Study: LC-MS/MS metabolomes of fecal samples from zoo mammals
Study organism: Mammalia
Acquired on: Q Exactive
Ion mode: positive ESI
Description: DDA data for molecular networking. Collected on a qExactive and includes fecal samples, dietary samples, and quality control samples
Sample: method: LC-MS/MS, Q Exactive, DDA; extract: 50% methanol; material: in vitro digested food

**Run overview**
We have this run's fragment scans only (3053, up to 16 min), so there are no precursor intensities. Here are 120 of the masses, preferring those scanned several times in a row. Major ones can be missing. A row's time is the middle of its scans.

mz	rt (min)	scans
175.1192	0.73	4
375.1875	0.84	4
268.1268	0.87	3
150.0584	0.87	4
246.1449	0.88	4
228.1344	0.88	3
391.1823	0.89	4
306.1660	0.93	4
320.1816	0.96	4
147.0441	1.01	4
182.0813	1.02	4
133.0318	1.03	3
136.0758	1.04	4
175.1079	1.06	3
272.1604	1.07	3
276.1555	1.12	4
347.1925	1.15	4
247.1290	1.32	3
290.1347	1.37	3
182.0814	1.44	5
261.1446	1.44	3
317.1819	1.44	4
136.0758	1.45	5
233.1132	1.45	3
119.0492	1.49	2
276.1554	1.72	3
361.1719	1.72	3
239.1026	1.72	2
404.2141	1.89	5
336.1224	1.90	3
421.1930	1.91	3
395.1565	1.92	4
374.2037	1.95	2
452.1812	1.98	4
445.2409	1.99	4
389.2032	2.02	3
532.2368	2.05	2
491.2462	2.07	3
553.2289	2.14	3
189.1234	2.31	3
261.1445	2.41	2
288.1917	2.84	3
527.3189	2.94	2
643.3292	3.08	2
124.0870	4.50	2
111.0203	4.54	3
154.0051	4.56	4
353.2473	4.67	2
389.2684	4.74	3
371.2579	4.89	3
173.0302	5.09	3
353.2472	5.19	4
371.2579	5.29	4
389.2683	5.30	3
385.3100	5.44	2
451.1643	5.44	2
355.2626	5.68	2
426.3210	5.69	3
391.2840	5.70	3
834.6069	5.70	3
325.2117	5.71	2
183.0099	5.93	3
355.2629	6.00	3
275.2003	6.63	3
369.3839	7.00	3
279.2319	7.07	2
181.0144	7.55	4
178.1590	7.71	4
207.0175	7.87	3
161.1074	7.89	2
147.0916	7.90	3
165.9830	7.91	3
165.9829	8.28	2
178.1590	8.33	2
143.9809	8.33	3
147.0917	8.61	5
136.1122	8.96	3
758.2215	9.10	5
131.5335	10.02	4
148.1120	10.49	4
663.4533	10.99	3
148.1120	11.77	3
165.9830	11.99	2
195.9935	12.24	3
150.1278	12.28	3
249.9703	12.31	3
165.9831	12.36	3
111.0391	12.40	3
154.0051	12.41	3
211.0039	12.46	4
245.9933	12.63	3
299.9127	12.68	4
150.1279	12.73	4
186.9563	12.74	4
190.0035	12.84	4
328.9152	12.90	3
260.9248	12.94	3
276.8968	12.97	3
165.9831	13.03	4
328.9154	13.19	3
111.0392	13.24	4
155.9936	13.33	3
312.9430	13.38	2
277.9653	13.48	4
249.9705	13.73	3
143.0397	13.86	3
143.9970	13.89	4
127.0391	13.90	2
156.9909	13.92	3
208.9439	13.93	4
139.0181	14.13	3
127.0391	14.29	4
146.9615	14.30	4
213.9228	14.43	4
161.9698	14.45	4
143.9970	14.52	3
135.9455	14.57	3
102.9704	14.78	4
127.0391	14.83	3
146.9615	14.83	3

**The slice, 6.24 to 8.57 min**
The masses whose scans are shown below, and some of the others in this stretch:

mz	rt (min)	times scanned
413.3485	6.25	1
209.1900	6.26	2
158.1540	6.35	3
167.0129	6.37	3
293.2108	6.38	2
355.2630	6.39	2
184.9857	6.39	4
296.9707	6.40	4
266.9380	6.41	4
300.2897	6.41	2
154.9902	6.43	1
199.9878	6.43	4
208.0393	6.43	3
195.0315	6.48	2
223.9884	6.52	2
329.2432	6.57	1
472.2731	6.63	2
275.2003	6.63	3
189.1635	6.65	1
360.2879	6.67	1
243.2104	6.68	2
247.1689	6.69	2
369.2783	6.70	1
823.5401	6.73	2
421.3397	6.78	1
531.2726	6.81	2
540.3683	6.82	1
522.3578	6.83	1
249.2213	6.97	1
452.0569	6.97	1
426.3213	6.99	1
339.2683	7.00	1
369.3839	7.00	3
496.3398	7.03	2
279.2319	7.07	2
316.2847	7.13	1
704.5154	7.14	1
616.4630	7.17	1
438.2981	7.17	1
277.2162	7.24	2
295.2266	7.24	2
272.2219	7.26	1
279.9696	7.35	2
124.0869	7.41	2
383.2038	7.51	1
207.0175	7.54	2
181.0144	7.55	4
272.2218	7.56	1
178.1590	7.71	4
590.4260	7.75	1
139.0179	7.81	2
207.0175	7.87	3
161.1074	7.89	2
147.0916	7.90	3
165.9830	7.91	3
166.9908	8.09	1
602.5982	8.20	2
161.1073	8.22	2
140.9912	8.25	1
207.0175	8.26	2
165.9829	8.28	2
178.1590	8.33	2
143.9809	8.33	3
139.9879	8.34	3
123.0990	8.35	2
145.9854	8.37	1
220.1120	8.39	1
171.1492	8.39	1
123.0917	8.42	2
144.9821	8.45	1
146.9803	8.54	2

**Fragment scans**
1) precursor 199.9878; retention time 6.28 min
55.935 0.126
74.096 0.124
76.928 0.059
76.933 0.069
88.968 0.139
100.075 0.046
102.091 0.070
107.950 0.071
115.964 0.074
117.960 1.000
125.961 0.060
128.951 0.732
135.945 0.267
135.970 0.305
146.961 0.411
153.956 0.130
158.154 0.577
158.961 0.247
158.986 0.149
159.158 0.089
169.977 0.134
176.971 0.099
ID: Reads as inorganic or metal-containing ion. (p = 0.80)

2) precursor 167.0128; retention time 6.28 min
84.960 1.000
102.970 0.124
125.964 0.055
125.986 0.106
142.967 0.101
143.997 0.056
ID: Reads as inorganic or metal-containing ion. (p = 0.80)

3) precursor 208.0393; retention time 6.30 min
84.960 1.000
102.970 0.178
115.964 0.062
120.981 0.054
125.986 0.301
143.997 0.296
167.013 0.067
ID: Likely calcium adduct ion: CaC7H10N3O2+. (p = 0.80)

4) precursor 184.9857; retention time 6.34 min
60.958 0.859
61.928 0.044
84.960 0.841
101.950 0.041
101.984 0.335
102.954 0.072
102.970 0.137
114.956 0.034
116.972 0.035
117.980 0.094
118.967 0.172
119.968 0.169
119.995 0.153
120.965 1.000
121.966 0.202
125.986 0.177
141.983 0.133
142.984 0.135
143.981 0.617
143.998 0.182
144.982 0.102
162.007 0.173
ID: Reads as inorganic or metal-containing ion. (p = 0.80)

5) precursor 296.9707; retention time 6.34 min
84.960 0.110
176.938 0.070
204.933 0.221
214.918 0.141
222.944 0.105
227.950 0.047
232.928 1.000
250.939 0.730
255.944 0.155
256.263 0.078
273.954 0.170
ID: Reads as inorganic or metal-containing ion. (p = 0.80)

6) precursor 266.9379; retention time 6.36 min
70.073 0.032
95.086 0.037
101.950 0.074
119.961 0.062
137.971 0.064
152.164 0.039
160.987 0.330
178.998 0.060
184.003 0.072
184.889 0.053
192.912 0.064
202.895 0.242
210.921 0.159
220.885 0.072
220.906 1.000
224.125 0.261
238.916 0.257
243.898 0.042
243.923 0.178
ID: Reads as inorganic or metal-containing ion. (p = 0.80)

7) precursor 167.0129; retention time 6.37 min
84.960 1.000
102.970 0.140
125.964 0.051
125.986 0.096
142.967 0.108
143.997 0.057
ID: Reads as inorganic or metal-containing ion. (p = 0.80)

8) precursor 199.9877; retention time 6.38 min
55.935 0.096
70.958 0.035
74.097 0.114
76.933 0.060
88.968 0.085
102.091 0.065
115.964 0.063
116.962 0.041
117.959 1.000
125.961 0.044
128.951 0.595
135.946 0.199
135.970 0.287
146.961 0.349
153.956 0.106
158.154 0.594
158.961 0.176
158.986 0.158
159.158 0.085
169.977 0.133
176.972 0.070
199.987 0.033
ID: Reads as inorganic or metal-containing ion. (p = 0.80)

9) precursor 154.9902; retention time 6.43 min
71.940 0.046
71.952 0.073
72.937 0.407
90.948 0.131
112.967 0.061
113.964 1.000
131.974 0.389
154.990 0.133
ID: Reads as inorganic or metal-containing ion. (p = 0.80)

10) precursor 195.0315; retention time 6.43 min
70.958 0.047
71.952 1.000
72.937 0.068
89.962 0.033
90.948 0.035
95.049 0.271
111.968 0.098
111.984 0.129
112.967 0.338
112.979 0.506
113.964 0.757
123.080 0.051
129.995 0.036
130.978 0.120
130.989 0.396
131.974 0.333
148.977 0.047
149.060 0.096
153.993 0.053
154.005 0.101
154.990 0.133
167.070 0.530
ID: Reads as inorganic or metal-containing ion. (p = 0.80)

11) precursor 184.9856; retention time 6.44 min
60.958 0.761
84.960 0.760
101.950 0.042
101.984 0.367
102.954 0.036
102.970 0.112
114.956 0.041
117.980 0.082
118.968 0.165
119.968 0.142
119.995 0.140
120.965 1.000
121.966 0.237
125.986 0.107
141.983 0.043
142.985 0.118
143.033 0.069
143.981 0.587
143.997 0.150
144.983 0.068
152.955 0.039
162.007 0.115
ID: Reads as inorganic or metal-containing ion. (p = 0.80)

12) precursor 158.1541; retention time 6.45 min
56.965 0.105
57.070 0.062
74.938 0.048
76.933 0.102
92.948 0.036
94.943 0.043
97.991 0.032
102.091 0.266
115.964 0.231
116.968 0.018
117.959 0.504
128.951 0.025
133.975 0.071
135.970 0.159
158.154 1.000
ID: Ion formula probably C9H20NO+. This spectrum alone may not be enough to confirm it.

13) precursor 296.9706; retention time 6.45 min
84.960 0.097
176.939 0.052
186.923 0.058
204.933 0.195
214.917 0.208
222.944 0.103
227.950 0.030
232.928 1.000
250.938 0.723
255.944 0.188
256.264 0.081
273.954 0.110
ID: Reads as inorganic or metal-containing ion. (p = 0.80)

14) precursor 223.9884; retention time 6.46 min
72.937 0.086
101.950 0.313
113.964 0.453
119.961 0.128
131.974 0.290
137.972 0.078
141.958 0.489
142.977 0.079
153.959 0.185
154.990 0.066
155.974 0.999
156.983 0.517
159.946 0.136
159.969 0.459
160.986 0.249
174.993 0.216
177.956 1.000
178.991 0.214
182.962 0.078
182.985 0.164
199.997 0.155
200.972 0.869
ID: Reads as inorganic or metal-containing ion. (p = 0.80)

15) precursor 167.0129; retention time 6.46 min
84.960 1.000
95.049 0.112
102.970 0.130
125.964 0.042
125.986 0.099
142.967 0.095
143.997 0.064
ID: Reads as inorganic or metal-containing ion. (p = 0.80)

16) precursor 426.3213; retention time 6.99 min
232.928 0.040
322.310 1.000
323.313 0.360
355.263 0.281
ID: Ion formula C24H44NO5+; adduct and structure open. (p = 0.93). Likely class: Steroids and steroid derivatives.
Peaks: m/z 322.310 C21H40NO+; m/z 355.263 C24H35O2+

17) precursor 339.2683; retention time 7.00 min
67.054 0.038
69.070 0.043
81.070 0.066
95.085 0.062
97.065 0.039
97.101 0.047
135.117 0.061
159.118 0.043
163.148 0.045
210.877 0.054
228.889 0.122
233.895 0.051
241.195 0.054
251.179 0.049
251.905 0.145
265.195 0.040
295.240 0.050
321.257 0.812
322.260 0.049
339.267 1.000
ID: Ion formula probably C24H35O+. (p = 0.56).
Peaks: m/z 67.054 C5H7+; m/z 69.070 C5H9+; m/z 81.070 C6H9+; m/z 95.085 C7H11+; m/z 97.065 C6H9O+; m/z 97.101 C7H13+; m/z 135.117 C10H15+; m/z 163.148 C12H19+; m/z 241.195 C18H25+ loss of C6H10O; m/z 251.179 C19H23+ loss of C5H12O; m/z 265.195 C20H25+ loss of C4H10O; m/z 321.257 C24H33+ loss of H2O; m/z 339.267 C24H35O+ precursor

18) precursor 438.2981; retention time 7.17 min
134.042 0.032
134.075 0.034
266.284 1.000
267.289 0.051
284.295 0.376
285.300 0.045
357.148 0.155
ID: Ion C21H45NO6P+, likely [M+H]+ of C21H44NO6P; structure open. (p = 0.95). Likely class: Glycerophospholipids.
Peaks: m/z 266.284 C18H36N+; m/z 284.295 C18H38NO+

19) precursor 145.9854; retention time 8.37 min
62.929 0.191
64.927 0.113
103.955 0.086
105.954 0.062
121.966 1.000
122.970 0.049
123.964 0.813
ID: Reads as inorganic or metal-containing ion. (p = 0.80)

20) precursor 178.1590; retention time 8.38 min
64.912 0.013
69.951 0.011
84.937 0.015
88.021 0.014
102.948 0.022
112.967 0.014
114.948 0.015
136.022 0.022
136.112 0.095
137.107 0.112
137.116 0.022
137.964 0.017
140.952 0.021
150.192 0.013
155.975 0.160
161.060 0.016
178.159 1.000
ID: Neutral losses: C3H6 to 136.112. By mass alone: 136.112 C9H14N+. Formula: undetermined. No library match.

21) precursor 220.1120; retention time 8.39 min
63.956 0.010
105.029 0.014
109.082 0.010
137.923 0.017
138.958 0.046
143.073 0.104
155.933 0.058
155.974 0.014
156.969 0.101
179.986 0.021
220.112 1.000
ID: Ion formula probably C16H14N+. This spectrum alone may not be enough to confirm it.

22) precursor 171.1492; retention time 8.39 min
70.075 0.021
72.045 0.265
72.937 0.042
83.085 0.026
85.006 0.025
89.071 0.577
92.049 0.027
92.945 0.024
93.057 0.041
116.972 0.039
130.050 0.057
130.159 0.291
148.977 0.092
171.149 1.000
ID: Tentatively 3-Cyclohexyl-1,1-dimethylurea, CN(C)C(=O)NC1CCCCC1 (C9H18N2O, [M+H]+). (p = 0.52).
Peaks: m/z 72.045 C3H6NO+ loss of C6H13N; m/z 83.085 C6H11+ loss of C3H8N2O; m/z 89.071 C3H9N2O+ loss of C6H10; m/z 92.049 C6H6N+; m/z 171.149 C9H19N2O+ precursor
Ranked candidates for C9H18N2O [M+H]+: 3-Cyclohexyl-1,1-dimethylurea, CN(C)C(=O)NC1CCCCC1, p=52%; something else, p=48%

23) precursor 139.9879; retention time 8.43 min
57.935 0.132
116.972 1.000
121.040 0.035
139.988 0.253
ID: Reads as inorganic or metal-containing ion. This scan alone may not settle the call. (p = 0.78)

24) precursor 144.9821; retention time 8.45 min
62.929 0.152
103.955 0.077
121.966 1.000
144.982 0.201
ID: Reads as inorganic or metal-containing ion. (p = 0.80)

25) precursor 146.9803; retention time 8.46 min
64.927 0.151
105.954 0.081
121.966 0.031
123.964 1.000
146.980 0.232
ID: Likely magnesium adduct ion: MgC2H4N2O2Cl+. (p = 0.69)

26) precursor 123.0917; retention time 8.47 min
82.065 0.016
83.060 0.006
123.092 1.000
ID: Ion formula C7H11N2+; adduct and structure open. This scan alone may not settle the call. (p = 0.98).
Peaks: m/z 82.065 C5H8N+ loss of C2H3N; m/z 83.060 C4H7N2+ loss of C3H4; m/z 123.092 C7H11N2+ precursor

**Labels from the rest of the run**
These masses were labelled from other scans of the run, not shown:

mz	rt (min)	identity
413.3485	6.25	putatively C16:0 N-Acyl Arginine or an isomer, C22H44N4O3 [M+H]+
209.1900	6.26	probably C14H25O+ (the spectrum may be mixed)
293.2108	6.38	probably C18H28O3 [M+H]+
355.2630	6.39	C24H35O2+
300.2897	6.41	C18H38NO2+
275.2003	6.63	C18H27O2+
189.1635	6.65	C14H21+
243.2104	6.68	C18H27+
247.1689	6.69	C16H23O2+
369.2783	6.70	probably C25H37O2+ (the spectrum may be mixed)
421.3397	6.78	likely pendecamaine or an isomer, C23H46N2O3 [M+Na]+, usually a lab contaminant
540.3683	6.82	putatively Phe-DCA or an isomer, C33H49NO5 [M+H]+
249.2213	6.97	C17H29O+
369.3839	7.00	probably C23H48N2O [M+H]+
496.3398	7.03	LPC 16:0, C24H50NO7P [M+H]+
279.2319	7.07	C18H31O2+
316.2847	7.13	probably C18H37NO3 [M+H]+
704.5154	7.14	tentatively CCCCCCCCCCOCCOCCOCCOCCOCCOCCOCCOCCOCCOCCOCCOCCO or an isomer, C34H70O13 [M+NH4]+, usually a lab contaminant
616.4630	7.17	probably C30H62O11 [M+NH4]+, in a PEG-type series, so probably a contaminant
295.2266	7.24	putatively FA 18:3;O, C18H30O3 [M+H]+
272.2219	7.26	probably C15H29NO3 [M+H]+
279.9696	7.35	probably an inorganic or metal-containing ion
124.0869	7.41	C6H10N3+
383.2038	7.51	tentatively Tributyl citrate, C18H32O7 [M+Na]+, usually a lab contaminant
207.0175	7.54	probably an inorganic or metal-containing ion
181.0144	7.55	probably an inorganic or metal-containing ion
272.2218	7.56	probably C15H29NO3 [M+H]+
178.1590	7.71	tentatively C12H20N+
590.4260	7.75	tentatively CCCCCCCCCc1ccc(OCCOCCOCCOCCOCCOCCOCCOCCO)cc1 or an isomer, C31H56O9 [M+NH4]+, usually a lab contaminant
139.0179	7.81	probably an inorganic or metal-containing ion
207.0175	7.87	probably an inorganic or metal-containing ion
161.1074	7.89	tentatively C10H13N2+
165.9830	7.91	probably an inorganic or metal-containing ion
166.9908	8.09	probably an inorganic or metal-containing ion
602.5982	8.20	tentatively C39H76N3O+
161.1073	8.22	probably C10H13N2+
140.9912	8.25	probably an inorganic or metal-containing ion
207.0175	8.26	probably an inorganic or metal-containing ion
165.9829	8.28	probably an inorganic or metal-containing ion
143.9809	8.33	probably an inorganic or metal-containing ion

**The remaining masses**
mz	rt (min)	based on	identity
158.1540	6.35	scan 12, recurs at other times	tentatively C9H20NO+ (perhaps background, or a peak's tail)
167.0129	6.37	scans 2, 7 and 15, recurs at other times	probably an inorganic or metal-containing ion (perhaps background, or a peak's tail)
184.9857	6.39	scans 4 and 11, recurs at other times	probably an inorganic or metal-containing ion (perhaps background, or a peak's tail)
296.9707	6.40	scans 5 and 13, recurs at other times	probably an inorganic or metal-containing ion (perhaps background, or a peak's tail)
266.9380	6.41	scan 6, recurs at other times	probably an inorganic or metal-containing ion (perhaps background, or a peak's tail)
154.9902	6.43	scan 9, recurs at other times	probably an inorganic or metal-containing ion (perhaps background, or a peak's tail)
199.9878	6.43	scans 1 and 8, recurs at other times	probably an inorganic or metal-containing ion (perhaps background, or a peak's tail)
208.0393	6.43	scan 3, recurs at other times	probably a calcium adduct ion (perhaps background, or a peak's tail)
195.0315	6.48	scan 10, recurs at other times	probably an inorganic or metal-containing ion (perhaps background, or a peak's tail)
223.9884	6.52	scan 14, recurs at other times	probably an inorganic or metal-containing ion (perhaps background, or a peak's tail)
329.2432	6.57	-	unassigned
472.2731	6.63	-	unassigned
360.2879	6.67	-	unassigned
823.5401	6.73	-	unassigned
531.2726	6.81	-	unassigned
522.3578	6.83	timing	probably [M+H-H2O]+ of the molecule that gives 540.3683 (putatively Phe-DCA or an isomer)
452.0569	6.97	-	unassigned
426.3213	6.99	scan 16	C24H44NO5+
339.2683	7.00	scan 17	tentatively C24H35O+
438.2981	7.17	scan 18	probably C21H44NO6P [M+H]+
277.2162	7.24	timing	probably [M+H-H2O]+ of the molecule that gives 295.2266 (putatively FA 18:3;O)
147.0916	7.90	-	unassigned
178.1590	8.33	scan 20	unassigned
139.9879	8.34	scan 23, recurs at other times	probably an inorganic or metal-containing ion (perhaps background, or a peak's tail)
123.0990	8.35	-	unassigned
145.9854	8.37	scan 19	probably an inorganic or metal-containing ion
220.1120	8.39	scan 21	tentatively C16H14N+
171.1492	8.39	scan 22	tentatively 3-Cyclohexyl-1,1-dimethylurea, C9H18N2O [M+H]+
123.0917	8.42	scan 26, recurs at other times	probably C7H11N2+ (perhaps background, or a peak's tail)
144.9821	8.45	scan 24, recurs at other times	probably an inorganic or metal-containing ion (perhaps background, or a peak's tail)
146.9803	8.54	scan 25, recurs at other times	probably a magnesium adduct ion (perhaps background, or a peak's tail)

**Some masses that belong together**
- At 6.82 min, 2 masses probably come from one molecule, putatively Phe-DCA or an isomer (C33H49NO5): 540.3683 [M+H]+ and 522.3578 [M+H-H2O]+.
- At 7.24 min, 2 masses probably come from one molecule, putatively FA 18:3;O (C18H30O3): 295.2266 [M+H]+ and 277.2162 [M+H-H2O]+.